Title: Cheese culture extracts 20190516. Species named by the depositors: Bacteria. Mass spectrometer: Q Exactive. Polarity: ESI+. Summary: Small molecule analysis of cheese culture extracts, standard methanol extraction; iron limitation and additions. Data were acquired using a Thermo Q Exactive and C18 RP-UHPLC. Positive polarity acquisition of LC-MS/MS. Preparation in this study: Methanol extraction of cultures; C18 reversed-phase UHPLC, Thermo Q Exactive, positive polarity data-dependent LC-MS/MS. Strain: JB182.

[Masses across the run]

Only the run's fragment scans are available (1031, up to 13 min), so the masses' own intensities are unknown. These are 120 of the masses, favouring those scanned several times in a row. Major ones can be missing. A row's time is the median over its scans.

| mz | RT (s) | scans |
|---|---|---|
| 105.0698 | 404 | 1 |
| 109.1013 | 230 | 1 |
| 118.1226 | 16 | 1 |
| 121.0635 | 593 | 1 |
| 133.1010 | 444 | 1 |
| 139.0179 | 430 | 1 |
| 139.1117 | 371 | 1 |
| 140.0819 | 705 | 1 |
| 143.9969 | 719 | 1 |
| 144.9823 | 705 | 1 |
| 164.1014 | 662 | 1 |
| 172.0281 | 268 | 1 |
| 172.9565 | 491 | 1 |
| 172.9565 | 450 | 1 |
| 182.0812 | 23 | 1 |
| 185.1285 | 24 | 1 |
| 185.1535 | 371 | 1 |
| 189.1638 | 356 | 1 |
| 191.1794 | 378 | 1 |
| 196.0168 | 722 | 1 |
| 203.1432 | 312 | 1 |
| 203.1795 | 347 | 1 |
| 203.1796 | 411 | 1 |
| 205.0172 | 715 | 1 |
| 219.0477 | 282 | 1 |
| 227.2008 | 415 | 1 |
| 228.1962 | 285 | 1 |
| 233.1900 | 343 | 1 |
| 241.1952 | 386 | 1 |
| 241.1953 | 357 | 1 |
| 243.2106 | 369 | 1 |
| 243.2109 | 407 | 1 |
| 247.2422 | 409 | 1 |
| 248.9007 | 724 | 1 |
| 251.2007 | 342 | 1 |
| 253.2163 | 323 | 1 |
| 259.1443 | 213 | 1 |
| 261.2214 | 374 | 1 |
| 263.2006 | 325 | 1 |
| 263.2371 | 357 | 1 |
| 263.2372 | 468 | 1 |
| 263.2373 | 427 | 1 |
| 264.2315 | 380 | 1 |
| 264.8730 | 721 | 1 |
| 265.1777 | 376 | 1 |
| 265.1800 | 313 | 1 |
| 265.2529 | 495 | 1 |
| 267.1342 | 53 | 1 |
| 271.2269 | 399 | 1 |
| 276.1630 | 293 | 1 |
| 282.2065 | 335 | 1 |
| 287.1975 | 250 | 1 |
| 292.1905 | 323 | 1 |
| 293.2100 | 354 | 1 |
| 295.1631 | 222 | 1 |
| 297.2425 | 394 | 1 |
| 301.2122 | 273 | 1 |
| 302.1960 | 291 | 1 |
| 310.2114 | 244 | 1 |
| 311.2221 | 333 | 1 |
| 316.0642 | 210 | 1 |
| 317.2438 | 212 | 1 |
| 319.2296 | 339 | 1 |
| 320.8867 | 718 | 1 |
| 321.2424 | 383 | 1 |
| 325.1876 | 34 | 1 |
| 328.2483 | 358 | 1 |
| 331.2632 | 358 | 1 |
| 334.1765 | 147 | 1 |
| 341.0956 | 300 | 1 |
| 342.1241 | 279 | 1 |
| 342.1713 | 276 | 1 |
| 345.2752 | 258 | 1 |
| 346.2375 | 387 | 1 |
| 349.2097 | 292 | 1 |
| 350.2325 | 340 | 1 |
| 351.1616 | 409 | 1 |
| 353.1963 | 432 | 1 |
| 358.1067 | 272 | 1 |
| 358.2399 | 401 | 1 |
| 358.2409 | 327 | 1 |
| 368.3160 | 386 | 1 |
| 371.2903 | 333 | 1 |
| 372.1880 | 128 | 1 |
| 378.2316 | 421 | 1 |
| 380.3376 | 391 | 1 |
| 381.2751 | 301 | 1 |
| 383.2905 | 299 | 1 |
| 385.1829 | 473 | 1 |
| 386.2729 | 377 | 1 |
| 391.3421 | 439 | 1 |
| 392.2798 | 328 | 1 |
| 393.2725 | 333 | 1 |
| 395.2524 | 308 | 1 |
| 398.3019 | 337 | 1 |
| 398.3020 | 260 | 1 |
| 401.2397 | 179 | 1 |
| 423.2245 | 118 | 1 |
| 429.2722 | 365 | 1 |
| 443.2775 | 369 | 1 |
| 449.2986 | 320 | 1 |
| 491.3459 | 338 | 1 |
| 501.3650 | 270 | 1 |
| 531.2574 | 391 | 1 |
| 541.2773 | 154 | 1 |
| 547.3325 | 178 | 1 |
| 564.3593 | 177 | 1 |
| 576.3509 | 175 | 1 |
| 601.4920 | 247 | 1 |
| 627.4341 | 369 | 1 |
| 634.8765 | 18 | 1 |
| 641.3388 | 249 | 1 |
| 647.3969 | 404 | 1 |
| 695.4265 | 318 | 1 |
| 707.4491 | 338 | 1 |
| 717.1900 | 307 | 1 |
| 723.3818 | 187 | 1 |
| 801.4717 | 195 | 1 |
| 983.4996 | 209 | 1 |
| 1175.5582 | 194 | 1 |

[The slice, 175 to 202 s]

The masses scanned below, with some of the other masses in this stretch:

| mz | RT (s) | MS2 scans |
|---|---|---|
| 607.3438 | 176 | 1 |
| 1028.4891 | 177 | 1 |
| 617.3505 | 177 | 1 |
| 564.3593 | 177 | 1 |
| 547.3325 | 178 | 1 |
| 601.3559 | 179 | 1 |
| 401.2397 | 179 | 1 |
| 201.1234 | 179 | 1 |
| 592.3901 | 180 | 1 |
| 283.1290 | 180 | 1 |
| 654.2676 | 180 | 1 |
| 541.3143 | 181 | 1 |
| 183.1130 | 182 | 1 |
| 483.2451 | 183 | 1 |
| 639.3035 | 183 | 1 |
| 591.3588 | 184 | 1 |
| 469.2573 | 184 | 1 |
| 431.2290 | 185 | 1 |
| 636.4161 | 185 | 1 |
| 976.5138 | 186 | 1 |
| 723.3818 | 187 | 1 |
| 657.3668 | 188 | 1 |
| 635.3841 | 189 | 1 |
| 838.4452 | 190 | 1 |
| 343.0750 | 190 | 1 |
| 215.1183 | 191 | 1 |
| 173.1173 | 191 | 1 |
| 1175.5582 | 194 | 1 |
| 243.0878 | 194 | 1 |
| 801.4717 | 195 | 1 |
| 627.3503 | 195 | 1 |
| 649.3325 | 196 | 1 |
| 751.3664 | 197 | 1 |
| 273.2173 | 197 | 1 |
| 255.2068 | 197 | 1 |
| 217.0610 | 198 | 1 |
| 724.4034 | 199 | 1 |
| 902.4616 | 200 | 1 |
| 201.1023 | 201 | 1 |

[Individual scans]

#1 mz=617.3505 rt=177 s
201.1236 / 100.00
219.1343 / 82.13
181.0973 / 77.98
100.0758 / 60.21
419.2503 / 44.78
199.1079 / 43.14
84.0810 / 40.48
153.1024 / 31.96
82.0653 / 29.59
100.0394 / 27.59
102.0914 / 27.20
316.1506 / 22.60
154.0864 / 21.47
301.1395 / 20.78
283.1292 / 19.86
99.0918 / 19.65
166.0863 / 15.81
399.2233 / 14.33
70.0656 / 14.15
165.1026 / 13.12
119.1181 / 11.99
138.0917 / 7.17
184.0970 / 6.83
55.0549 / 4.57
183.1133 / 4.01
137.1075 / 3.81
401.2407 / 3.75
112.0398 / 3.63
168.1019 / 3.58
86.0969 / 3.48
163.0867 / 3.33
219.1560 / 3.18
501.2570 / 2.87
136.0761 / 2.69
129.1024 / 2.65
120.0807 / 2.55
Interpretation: [M+H]+ of C27H48N6O10; a weak lead is O=C1CCC(=O)N(O)CCCCCNC(=O)CCC(=O)N(O)CCCCCN(O)C(=O)CCC(=O)N(O)CCCCCN1 or something close to it. Confidence 0.52.
Annotated peaks: m/z 55.0549 C4H7+; m/z 70.0656 C4H8N+; m/z 82.0653 C5H8N+; m/z 84.0810 C5H10N+; m/z 99.0918 C5H11N2+; m/z 100.0394 C4H6NO2+; m/z 100.0758 C5H10NO+; m/z 102.0914 C5H12NO+; m/z 119.1181 C5H15N2O+; m/z 138.0917 C8H12NO+; m/z 153.1024 C8H13N2O+; m/z 154.0864 C8H12NO2+; m/z 165.1026 C9H13N2O+; m/z 166.0863 C9H12NO2+; m/z 181.0973 C9H13N2O2+; m/z 183.1133 C9H15N2O2+; m/z 184.0970 C9H14NO3+; m/z 199.1079 C9H15N2O3+; m/z 201.1236 C9H17N2O3+; m/z 219.1343 C9H19N2O4+; m/z 283.1292 C13H19N2O5+; m/z 301.1395 C13H21N2O6+; m/z 316.1506 C13H22N3O6+; m/z 419.2503 C18H35N4O7+

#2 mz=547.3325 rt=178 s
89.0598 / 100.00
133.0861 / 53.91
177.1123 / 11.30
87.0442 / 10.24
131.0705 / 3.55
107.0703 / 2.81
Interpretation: Likely dodecaethylene glycol, OCCOCCOCCOCCOCCOCCOCCOCCOCCOCCOCCOCCO (C24H50O13, [M+H]+). Confidence 0.84. Class: Organooxygen compounds.
Ranked candidates for C24H50O13 [M+H]+: dodecaethylene glycol, OCCOCCOCCOCCOCCOCCOCCOCCOCCOCCOCCOCCO, p=0.84; not listed, p=0.16
Annotated peaks: m/z 87.0442 C4H7O2+; m/z 89.0598 C4H9O2+ from *CCOCCO; m/z 133.0861 C6H13O3+ from *CCOCCOCCO; m/z 177.1123 C8H17O4+ from *CCOCCOCCOCCO

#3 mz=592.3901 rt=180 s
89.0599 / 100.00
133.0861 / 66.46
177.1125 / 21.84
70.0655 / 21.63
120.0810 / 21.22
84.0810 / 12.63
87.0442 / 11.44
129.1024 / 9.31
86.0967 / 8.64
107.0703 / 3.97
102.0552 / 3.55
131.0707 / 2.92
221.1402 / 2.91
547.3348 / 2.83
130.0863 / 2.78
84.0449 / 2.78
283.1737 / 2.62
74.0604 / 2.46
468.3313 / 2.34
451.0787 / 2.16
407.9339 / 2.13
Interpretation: Tentative composition C26H58NO13+. Confidence 0.90. Class: Organooxygen compounds.
Annotated peaks: m/z 87.0442 C4H7O2+; m/z 89.0599 C4H9O2+; m/z 133.0861 C6H13O3+; m/z 177.1125 C8H17O4+

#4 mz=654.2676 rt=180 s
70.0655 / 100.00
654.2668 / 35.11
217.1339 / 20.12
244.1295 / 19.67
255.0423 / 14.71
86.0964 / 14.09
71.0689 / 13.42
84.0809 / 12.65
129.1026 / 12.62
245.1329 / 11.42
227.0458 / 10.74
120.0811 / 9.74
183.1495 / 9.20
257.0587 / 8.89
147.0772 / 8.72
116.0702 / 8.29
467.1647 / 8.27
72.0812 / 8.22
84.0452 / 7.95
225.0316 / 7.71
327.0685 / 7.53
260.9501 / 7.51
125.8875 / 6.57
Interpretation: Small ions: 129.1026 C6H13N2O+, 120.0811 C8H10N+, 86.0964 C5H12N+, 84.0809 C5H10N+, 72.0812 C4H10N+, 70.0655 C4H8N+. Often a marker: 70.0655 (proline immonium); isomers are possible. Formula: undetermined. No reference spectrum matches.

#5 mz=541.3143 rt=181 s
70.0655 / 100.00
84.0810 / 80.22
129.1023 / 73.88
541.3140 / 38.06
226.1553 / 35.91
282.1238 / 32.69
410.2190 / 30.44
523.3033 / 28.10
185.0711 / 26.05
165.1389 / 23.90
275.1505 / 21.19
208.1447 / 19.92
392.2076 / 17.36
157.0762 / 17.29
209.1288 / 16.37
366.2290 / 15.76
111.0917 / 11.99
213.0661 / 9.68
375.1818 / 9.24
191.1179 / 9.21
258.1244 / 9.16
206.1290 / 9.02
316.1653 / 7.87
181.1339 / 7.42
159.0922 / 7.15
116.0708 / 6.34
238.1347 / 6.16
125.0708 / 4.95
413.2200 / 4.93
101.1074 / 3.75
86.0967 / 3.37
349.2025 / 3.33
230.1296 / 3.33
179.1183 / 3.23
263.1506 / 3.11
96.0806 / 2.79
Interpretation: Likely formula C28H40N6O5 ([M+H]+, ion C28H41N6O5+). Confidence 0.76.
Ranked candidates for C28H40N6O5 [M+H]+: CC(C)CC(NC(=O)C(=Cc1c[nH]c2ccccc12)NC(=O)C1CCCN1C(=O)C(N)CCCCN)C(=O)O (in silico), p=0.10; not listed, p=0.90
Annotated peaks: m/z 70.0655 C4H8N+; m/z 84.0810 C5H10N+; m/z 111.0917 C6H11N2+; m/z 116.0708 C5H10NO2+; m/z 125.0708 C6H9N2O+; m/z 129.1023 C6H13N2O+; m/z 157.0762 C10H9N2+; m/z 159.0922 C10H11N2+; m/z 165.1389 C10H17N2+; m/z 181.1339 C10H17N2O+; m/z 185.0711 C11H9N2O+; m/z 191.1179 C11H15N2O+; m/z 206.1290 C11H16N3O+; m/z 208.1447 C11H18N3O+; m/z 209.1288 C11H17N2O2+; m/z 213.0661 C12H9N2O2+; m/z 226.1553 C11H20N3O2+; m/z 238.1347 C15H16N3+; m/z 258.1244 C14H16N3O2+; m/z 275.1505 C14H19N4O2+; m/z 282.1238 C16H16N3O2+; m/z 316.1653 C17H22N3O3+; m/z 392.2076 C22H26N5O2+; m/z 410.2190 C22H28N5O3+; m/z 523.3033 C28H39N6O4+ loss of H2O; m/z 541.3140 C28H41N6O5+ (precursor)

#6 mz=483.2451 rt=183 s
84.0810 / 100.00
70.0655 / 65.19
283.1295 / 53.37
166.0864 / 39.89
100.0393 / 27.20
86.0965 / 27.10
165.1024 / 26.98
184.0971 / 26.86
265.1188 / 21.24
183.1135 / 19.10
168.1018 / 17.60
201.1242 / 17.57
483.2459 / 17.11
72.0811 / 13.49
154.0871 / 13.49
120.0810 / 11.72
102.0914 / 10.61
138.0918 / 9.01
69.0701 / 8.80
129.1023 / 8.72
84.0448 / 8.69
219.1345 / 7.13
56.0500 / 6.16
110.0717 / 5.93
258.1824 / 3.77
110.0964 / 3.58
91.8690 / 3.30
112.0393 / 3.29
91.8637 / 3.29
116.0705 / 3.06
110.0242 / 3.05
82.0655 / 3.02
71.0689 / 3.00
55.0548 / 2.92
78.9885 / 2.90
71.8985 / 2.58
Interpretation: Tentative composition C22H35N4O8+. This ion alone may not settle the call. Confidence 0.74.
Annotated peaks: m/z 56.0500 C3H6N+; m/z 69.0701 C5H9+; m/z 70.0655 C4H8N+; m/z 72.0811 C4H10N+; m/z 84.0448 C4H6NO+; m/z 84.0810 C5H10N+; m/z 86.0965 C5H12N+; m/z 100.0393 C4H6NO2+; m/z 102.0914 C5H12NO+; m/z 110.0717 C5H8N3+; m/z 120.0810 C8H10N+; m/z 129.1023 C6H13N2O+; m/z 138.0918 C8H12NO+; m/z 154.0871 C8H12NO2+; m/z 165.1024 C9H13N2O+; m/z 166.0864 C9H12NO2+; m/z 168.1018 C9H14NO2+; m/z 183.1135 C9H15N2O2+; m/z 184.0971 C9H14NO3+; m/z 201.1242 C9H17N2O3+; m/z 219.1345 C9H19N2O4+; m/z 265.1188 C13H17N2O4+; m/z 283.1295 C13H19N2O5+; m/z 483.2459 C22H35N4O8+ (precursor)

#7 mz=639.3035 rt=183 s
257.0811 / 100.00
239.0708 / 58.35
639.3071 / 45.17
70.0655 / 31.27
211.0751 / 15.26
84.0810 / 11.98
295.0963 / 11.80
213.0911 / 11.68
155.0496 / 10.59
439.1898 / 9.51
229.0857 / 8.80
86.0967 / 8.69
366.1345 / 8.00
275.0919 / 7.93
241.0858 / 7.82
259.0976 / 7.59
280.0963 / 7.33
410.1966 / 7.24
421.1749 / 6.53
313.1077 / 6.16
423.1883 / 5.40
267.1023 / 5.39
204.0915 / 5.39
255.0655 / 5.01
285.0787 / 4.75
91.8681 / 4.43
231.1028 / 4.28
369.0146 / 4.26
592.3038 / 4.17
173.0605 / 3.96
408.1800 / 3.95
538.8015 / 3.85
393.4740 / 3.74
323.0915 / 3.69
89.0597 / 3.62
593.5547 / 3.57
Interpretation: Small ions: 86.0967 C5H12N+, 84.0810 C5H10N+, 70.0655 C4H8N+. Often a marker: 70.0655 (proline immonium); isomers are possible. Formula: undetermined. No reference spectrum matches.

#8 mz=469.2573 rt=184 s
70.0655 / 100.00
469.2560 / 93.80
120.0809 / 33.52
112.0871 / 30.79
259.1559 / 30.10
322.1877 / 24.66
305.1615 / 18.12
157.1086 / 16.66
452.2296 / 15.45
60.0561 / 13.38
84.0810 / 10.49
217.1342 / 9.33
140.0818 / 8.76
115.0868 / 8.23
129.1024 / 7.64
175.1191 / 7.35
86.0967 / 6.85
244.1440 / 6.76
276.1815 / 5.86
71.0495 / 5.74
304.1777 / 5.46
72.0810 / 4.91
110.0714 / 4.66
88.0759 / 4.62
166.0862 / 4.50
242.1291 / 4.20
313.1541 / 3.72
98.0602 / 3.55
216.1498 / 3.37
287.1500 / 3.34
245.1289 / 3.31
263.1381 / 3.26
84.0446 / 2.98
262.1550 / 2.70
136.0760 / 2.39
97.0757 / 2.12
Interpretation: [M+H]+ of C24H32N6O4; a weak lead is Arg-Phe-Phe, NC(N)=NCCCC(N)C(=O)NC(Cc1ccccc1)C(=O)NC(Cc1ccccc1)C(=O)O or something close to it. Confidence 0.70. Class: Polypeptides.
Annotated peaks: m/z 70.0655 C4H8N+; m/z 71.0495 C4H7O+; m/z 72.0810 C4H10N+; m/z 84.0810 C5H10N+; m/z 86.0967 C5H12N+; m/z 88.0759 C4H10NO+; m/z 110.0714 C5H8N3+; m/z 112.0871 C5H10N3+; m/z 115.0868 C5H11N2O+; m/z 120.0809 C8H10N+; m/z 129.1024 C6H13N2O+; m/z 140.0818 C6H10N3O+; m/z 157.1086 C6H13N4O+; m/z 166.0862 C9H12NO2+; m/z 175.1191 C6H15N4O2+; m/z 217.1342 C13H17N2O+; m/z 242.1291 C14H16N3O+; m/z 244.1440 C14H18N3O+; m/z 259.1559 C14H19N4O+; m/z 276.1815 C14H22N5O+; m/z 304.1777 C15H22N5O2+; m/z 305.1615 C15H21N4O3+; m/z 322.1877 C15H24N5O3+; m/z 452.2296 C24H30N5O4+ loss of NH3; m/z 469.2560 C24H33N6O4+ (precursor)

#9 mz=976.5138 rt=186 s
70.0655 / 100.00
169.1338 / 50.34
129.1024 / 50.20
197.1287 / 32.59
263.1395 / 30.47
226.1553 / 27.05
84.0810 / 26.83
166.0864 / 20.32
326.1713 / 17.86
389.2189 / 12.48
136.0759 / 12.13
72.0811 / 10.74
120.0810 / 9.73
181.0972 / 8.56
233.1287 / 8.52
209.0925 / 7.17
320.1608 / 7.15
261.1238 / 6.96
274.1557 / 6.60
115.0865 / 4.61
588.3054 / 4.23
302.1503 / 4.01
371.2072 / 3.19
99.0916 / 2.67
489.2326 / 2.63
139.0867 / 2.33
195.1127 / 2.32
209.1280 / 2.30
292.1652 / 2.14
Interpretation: Small ions: 169.1338 C9H17N2O+, 166.0864 C9H12NO2+, 136.0759 C8H10NO+, 129.1024 C6H13N2O+, 120.0810 C8H10N+, 84.0810 C5H10N+, 72.0811 C4H10N+, 70.0655 C4H8N+. Often a marker: 84.0810 (lysine or pipecolate immonium), 70.0655 (proline immonium); isomers are possible. Formula: undetermined. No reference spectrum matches.

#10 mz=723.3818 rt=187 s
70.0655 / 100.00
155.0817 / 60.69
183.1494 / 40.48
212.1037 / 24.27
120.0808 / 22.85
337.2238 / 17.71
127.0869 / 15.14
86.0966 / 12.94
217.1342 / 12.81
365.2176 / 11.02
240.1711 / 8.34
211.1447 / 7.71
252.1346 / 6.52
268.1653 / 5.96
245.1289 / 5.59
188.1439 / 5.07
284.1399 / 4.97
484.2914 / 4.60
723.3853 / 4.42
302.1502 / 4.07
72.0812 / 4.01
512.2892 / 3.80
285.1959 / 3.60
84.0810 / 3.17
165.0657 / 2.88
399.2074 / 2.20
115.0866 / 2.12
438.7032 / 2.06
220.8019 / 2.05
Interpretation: Small ions: 155.0817 C7H11N2O2+, 127.0869 C6H11N2O+, 120.0808 C8H10N+, 86.0966 C5H12N+, 70.0655 C4H8N+. Often a marker: 120.0808 (phenylalanine immonium), 70.0655 (proline immonium); isomers are possible. Formula: undetermined. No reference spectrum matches.

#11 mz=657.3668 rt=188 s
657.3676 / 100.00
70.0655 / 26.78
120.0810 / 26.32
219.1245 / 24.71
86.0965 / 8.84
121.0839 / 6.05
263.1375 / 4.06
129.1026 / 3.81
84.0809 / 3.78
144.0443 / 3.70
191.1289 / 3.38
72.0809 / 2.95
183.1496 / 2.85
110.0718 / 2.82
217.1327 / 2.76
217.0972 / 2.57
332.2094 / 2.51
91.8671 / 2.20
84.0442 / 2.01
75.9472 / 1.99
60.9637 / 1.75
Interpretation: Small ions: 129.1026 C6H13N2O+, 120.0810 C8H10N+, 110.0718 C5H8N3+, 86.0965 C5H12N+, 84.0809 C5H10N+, 84.0442 C4H6NO+, 72.0809 C4H10N+, 70.0655 C4H8N+. Often a marker: 120.0810 (phenylalanine immonium), 86.0965 (leucine or isoleucine immonium), 70.0655 (proline immonium); isomers are possible. Formula: undetermined. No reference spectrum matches.

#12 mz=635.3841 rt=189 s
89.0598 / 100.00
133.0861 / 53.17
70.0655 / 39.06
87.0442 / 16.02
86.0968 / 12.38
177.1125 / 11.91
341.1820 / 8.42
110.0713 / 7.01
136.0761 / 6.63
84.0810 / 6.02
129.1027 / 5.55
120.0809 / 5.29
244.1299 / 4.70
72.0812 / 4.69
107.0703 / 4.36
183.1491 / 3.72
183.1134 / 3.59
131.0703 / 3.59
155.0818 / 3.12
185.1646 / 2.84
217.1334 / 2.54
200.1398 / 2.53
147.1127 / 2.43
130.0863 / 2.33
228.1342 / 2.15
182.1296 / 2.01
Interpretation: Small ions: 136.0761 C8H10NO+, 133.0861 C6H13O3+, 129.1027 C6H13N2O+, 120.0809 C8H10N+, 110.0713 C5H8N3+, 89.0598 C4H9O2+, 87.0442 C4H7O2+, 86.0968 C5H12N+, 84.0810 C5H10N+, 70.0655 C4H8N+. Often a marker: 133.0861 (polyethylene glycol unit), 89.0598 (polyethylene glycol unit), 70.0655 (proline immonium); isomers are possible. Formula: undetermined. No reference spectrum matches.

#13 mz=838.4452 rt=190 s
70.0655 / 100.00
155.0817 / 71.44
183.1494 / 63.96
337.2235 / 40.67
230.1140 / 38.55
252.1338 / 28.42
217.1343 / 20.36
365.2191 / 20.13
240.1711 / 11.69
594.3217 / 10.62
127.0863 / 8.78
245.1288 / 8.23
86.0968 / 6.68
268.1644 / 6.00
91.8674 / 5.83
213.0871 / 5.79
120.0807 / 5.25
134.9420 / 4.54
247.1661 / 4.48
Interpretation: [M+H]+ of C41H59N9O10; a weak lead is CCC(C)C(NC(=O)C1CCCN1C(=O)CNC(=O)C1CCCN1C(=O)C(Cc1ccccc1)NC(=O)C1CCCN1)C(=O)N1CCCC1C(=O)NC(CC(N)=O)C(=O)O or something close to it. Confidence 0.51. Class: Peptidomimetics.
Ranked candidates for C41H59N9O10 [M+H]+: CCC(C)C(NC(=O)C1CCCN1C(=O)CNC(=O)C1CCCN1C(=O)C(Cc1ccccc1)NC(=O)C1CCCN1)C(=O)N1CCCC1C(=O)NC(CC(N)=O)C(=O)O, p=0.42; CC(C)CC(NC(=O)C1CCCN1C(=O)CNC(=O)C1CCCN1C(=O)C(Cc1ccccc1)NC(=O)C1CCCN1)C(=O)N1CCCC1C(=O)NC(CC(N)=O)C(=O)O (in silico), p=0.03; not listed, p=0.55
Annotated peaks: m/z 70.0655 C4H8N+; m/z 86.0968 C5H12N+; m/z 120.0807 C8H10N+; m/z 127.0863 C6H11N2O+; m/z 155.0817 C7H11N2O2+; m/z 183.1494 C10H19N2O+; m/z 213.0871 C9H13N2O4+; m/z 217.1343 C13H17N2O+; m/z 230.1140 C9H16N3O4+; m/z 240.1711 C12H22N3O2+; m/z 245.1288 C14H17N2O2+; m/z 252.1338 C12H18N3O3+

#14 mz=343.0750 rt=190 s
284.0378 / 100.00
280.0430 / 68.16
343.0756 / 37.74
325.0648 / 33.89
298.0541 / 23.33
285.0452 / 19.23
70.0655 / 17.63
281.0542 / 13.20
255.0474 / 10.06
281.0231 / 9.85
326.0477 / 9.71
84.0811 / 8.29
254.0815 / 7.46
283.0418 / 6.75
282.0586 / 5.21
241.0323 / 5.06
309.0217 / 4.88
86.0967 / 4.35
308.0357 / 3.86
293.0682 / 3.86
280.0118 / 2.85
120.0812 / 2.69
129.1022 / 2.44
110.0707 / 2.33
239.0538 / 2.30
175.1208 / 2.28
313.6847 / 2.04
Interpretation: Likely formula C17H14N2O4S ([M+H]+, ion C17H15N2O4S+). Confidence 0.76.
Annotated peaks: m/z 70.0655 C4H8N+; m/z 241.0323 C14H9O2S+; m/z 254.0815 C15H12NO3+ loss of C2H3NOS; m/z 255.0474 C15H11O2S+ loss of C2H4N2O2; m/z 280.0430 C16H10NO2S+ loss of CH5NO2; m/z 283.0418 C16H11O3S+ loss of CH4N2O; m/z 284.0378 C15H10NO3S+ loss of C2H5NO; m/z 285.0452 C15H11NO3S+•; m/z 298.0541 C16H12NO3S+ loss of CH3NO; m/z 325.0648 C17H13N2O3S+ loss of H2O; m/z 326.0477 C17H12NO4S+ loss of NH3; m/z 343.0756 C17H15N2O4S+ (precursor)

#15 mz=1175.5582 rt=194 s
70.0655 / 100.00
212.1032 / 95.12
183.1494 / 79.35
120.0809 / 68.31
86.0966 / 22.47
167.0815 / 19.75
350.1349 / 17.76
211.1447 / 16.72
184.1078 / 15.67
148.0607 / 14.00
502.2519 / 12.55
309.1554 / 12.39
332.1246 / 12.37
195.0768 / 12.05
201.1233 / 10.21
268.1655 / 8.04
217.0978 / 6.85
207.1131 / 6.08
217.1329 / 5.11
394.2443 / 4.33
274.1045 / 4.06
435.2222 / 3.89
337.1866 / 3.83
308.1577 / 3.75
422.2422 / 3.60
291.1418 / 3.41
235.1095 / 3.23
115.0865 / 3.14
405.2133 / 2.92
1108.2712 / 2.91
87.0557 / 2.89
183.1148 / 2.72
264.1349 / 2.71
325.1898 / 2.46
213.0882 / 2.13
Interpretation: Small ions: 167.0815 C8H11N2O2+, 148.0607 C5H10NO4+, 120.0809 C8H10N+, 86.0966 C5H12N+, 70.0655 C4H8N+. Often a marker: 120.0809 (phenylalanine immonium), 86.0966 (leucine or isoleucine immonium), 70.0655 (proline immonium); isomers are possible. Formula: undetermined. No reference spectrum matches.

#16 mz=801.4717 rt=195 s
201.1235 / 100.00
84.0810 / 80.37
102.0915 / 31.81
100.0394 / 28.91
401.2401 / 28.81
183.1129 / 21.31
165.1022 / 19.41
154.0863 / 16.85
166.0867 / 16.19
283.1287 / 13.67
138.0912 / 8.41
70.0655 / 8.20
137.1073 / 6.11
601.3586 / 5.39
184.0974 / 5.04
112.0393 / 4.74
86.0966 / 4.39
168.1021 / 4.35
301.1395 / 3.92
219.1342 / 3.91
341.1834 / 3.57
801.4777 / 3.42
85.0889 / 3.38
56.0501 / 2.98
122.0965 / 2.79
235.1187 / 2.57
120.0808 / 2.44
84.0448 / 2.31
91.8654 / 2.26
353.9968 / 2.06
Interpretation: Likely formula C36H64N8O12 ([M+H]+, ion C36H65N8O12+). Confidence 0.75.
Ranked candidates for C36H64N8O12 [M+H]+: O=C1CCC(=O)N(O)CCCCCNC(=O)CCC(=O)N(O)CCCCCNC(=O)CCC(=O)N(O)CCCCCNC(=O)CCC(=O)N(O)CCCCCN1 (in silico), p=0.16; not listed, p=0.84
Annotated peaks: m/z 70.0655 C4H8N+; m/z 84.0810 C5H10N+; m/z 86.0966 C5H12N+; m/z 100.0394 C4H6NO2+; m/z 102.0915 C5H12NO+; m/z 112.0393 C5H6NO2+; m/z 137.1073 C8H13N2+; m/z 138.0912 C8H12NO+; m/z 154.0863 C8H12NO2+; m/z 165.1022 C9H13N2O+; m/z 166.0867 C9H12NO2+; m/z 168.1021 C9H14NO2+; m/z 183.1129 C9H15N2O2+; m/z 184.0974 C9H14NO3+; m/z 201.1235 C9H17N2O3+; m/z 283.1287 C13H19N2O5+; m/z 801.4777 C36H65N8O12+ (precursor)

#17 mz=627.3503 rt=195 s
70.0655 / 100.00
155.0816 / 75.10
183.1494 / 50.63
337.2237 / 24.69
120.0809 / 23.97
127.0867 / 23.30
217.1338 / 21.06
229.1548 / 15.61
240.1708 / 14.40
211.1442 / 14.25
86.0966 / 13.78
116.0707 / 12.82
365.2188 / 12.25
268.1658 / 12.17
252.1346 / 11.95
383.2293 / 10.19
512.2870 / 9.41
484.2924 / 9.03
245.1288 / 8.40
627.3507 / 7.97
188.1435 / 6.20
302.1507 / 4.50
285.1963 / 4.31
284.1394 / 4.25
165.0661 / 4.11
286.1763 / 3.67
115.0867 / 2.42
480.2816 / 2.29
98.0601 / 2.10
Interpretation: [M+H]+ of C32H46N6O7; probably Isoleucine, L-prolyl-phenylalanyl-prolylglycyl-prolyl-, CCC(C)C(NC(=O)C1CCCN1C(=O)CNC(=O)C1CCCN1C(=O)C(Cc1ccccc1)NC(=O)C1CCCN1)C(=O)O or a near isomer. Confidence 0.72. Class: Polypeptides.
Annotated peaks: m/z 70.0655 C4H8N+; m/z 86.0966 C5H12N+; m/z 116.0707 C5H10NO2+; m/z 120.0809 C8H10N+; m/z 127.0867 C6H11N2O+; m/z 155.0816 C7H11N2O2+; m/z 165.0661 C8H9N2O2+; m/z 183.1494 C10H19N2O+; m/z 188.1435 C13H18N+; m/z 211.1442 C11H19N2O2+; m/z 217.1338 C13H17N2O+; m/z 229.1548 C11H21N2O3+; m/z 240.1708 C12H22N3O2+; m/z 245.1288 C14H17N2O2+; m/z 252.1346 C12H18N3O3+; m/z 268.1658 C13H22N3O3+; m/z 284.1394 C16H18N3O2+; m/z 285.1963 C18H25N2O+; m/z 302.1507 C16H20N3O3+; m/z 337.2237 C17H29N4O3+; m/z 365.2188 C18H29N4O4+; m/z 383.2293 C18H31N4O5+; m/z 484.2924 C26H38N5O4+; m/z 512.2870 C27H38N5O5+; m/z 627.3507 C32H47N6O7+ (precursor)

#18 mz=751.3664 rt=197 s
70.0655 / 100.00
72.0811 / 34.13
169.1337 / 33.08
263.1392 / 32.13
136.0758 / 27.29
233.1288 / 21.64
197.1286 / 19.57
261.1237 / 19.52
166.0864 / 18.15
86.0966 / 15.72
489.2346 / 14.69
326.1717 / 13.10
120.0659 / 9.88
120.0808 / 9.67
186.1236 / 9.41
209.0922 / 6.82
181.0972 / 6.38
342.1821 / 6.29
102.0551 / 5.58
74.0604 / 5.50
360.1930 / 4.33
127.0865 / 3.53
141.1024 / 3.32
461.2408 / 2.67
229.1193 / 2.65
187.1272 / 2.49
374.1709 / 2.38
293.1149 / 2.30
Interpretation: [M+H]+ of C38H50N6O10; a weak lead is CC(C)C(NC(=O)C1CCCN1C(=O)C(N)Cc1ccc(O)cc1)C(=O)NC(CCC(=O)O)C(=O)N1CCCC1C(=O)NC(Cc1ccccc1)C(=O)O or something close to it. Confidence 0.62. Class: Carboxylic acids and derivatives.
Annotated peaks: m/z 70.0655 C4H8N+; m/z 72.0811 C4H10N+; m/z 74.0604 C3H8NO+; m/z 86.0966 C5H12N+; m/z 102.0551 C4H8NO2+; m/z 120.0659 C4H10NO3+; m/z 120.0808 C8H10N+; m/z 136.0758 C8H10NO+; m/z 166.0864 C9H12NO2+; m/z 169.1337 C9H17N2O+; m/z 181.0972 C9H13N2O2+; m/z 186.1236 C8H16N3O2+; m/z 197.1286 C10H17N2O2+; m/z 209.0922 C10H13N2O3+; m/z 233.1288 C13H17N2O2+; m/z 261.1237 C14H17N2O3+; m/z 263.1392 C14H19N2O3+; m/z 326.1717 C15H24N3O5+; m/z 342.1821 C19H24N3O3+; m/z 360.1930 C19H26N3O4+; m/z 489.2346 C24H33N4O7+

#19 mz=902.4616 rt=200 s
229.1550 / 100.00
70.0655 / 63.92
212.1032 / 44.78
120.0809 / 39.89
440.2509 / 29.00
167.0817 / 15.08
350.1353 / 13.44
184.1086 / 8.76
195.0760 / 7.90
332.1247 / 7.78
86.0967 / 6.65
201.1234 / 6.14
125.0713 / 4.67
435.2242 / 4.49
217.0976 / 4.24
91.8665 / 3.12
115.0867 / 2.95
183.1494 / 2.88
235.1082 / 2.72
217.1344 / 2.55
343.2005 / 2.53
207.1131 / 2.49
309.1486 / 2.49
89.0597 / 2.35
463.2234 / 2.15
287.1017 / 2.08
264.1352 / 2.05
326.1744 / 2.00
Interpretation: [M+H]+ of C42H63N9O13; a weak lead is CCC(C)C(NC(=O)C1CCCN1C(=O)C(CC(N)=O)NC(=O)C1CCCN1C(=O)C(NC(=O)C(CC(=O)O)NC(=O)C(CO)NC(=O)C(N)Cc1ccccc1)C(C)CC)C(=O)O or something close to it. Confidence 0.51. Class: Peptidomimetics.
Ranked candidates for C42H63N9O13 [M+H]+: CCC(C)C(NC(=O)C1CCCN1C(=O)C(CC(N)=O)NC(=O)C1CCCN1C(=O)C(NC(=O)C(CC(=O)O)NC(=O)C(CO)NC(=O)C(N)Cc1ccccc1)C(C)CC)C(=O)O, p=0.28; CCC(C)C(NC(=O)C(CC(=O)O)NC(=O)C(CO)NC(=O)C(N)Cc1ccccc1)C(=O)N1CCCC1C(=O)NC(CC(N)=O)C(=O)N1CCCC1C(=O)NC(CC(C)C)C(=O)O (in silico), p=0.03; not listed, p=0.69
Annotated peaks: m/z 70.0655 C4H8N+; m/z 86.0967 C5H12N+; m/z 120.0809 C8H10N+; m/z 125.0713 C6H9N2O+; m/z 167.0817 C8H11N2O2+; m/z 184.1086 C8H14N3O2+; m/z 195.0760 C9H11N2O3+; m/z 201.1234 C9H17N2O3+; m/z 212.1032 C9H14N3O3+; m/z 217.0976 C12H13N2O2+; m/z 229.1550 C11H21N2O3+

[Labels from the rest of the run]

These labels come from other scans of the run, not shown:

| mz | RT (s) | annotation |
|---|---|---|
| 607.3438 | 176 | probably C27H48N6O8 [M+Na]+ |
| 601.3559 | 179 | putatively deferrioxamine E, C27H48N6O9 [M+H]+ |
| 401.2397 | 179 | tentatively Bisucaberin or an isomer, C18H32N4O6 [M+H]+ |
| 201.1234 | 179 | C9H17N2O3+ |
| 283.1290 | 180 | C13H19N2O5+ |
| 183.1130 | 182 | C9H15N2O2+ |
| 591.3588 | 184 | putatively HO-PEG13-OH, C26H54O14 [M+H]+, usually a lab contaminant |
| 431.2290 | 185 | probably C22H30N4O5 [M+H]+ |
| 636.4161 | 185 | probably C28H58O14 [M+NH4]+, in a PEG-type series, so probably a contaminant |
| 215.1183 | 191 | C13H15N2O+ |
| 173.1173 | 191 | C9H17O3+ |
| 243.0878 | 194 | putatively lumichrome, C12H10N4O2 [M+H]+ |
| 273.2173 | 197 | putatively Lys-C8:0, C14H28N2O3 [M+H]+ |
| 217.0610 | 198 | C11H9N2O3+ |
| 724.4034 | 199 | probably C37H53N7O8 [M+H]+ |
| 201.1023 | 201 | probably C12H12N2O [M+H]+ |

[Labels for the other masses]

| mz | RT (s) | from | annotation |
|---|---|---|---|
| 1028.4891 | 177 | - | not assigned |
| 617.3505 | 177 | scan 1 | tentatively O=C1CCC(=O)N(O)CCCCCNC(=O)CCC(=O)N(O)CCCCCN(O)C(=O)CCC(=O)N(O)CCCCCN1 or an isomer, C27H48N6O10 [M+H]+ |
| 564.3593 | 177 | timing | probably [M+NH4]+ of the molecule that gives 547.3325 (likely dodecaethylene glycol), usually a lab contaminant |
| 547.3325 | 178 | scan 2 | likely dodecaethylene glycol, C24H50O13 [M+H]+, usually a lab contaminant |
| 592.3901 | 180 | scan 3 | tentatively C26H58NO13+, in a PEG-type series, so probably a contaminant |
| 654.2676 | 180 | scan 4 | not assigned |
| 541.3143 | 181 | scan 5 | probably C28H40N6O5 [M+H]+ |
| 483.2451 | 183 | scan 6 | tentatively C22H35N4O8+ |
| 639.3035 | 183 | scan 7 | not assigned |
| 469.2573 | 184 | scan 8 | tentatively Arg-Phe-Phe or an isomer, C24H32N6O4 [M+H]+ |
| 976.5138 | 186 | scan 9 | not assigned |
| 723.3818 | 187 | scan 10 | not assigned |
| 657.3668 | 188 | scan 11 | not assigned |
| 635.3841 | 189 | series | probably an ethoxylated polymer, one of a series with steps of C2H4O |
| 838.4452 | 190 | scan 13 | tentatively CCC(C)C(NC(=O)C1CCCN1C(=O)CNC(=O)C1CCCN1C(=O)C(Cc1ccccc1)NC(=O)C1CCCN1)C(=O)N1CCCC1C(=O)NC(CC(N)=O)C(=O)O or an isomer, C41H59N9O10 [M+H]+ |
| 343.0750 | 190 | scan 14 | probably C17H14N2O4S [M+H]+ |
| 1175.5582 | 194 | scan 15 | not assigned |
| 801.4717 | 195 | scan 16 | probably C36H64N8O12 [M+H]+ |
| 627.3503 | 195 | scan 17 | likely Isoleucine, L-prolyl-phenylalanyl-prolylglycyl-prolyl- or an isomer, C32H46N6O7 [M+H]+ |
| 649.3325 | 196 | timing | probably [M+Na]+ of the molecule that gives 627.3503 (C32H46N6O7) |
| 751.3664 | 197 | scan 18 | tentatively CC(C)C(NC(=O)C1CCCN1C(=O)C(N)Cc1ccc(O)cc1)C(=O)NC(CCC(=O)O)C(=O)N1CCCC1C(=O)NC(Cc1ccccc1)C(=O)O or an isomer, C38H50N6O10 [M+H]+ |
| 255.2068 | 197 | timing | probably [M+H-H2O]+ of the molecule that gives 273.2173 (putatively Lys-C8:0) |
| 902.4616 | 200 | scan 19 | tentatively CCC(C)C(NC(=O)C1CCCN1C(=O)C(CC(N)=O)NC(=O)C1CCCN1C(=O)C(NC(=O)C(CC(=O)O)NC(=O)C(CO)NC(=O)C(N)Cc1ccccc1)C(C)CC)C(=O)O or an isomer, C42H63N9O13 [M+H]+ |

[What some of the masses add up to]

- At 178 s, 2 masses probably come from one molecule, likely dodecaethylene glycol (C24H50O13), usually a lab contaminant: 547.3325 [M+H]+ and 564.3593 [M+NH4]+.
- At 195 s, 2 masses probably come from one molecule, likely Isoleucine, L-prolyl-phenylalanyl-prolylglycyl-prolyl- or an isomer (C32H46N6O7): 627.3503 [M+H]+ and 649.3325 [M+Na]+.
- At 197 s, 2 masses probably come from one molecule, putatively Lys-C8:0 (C14H28N2O3): 273.2173 [M+H]+ and 255.2068 [M+H-H2O]+.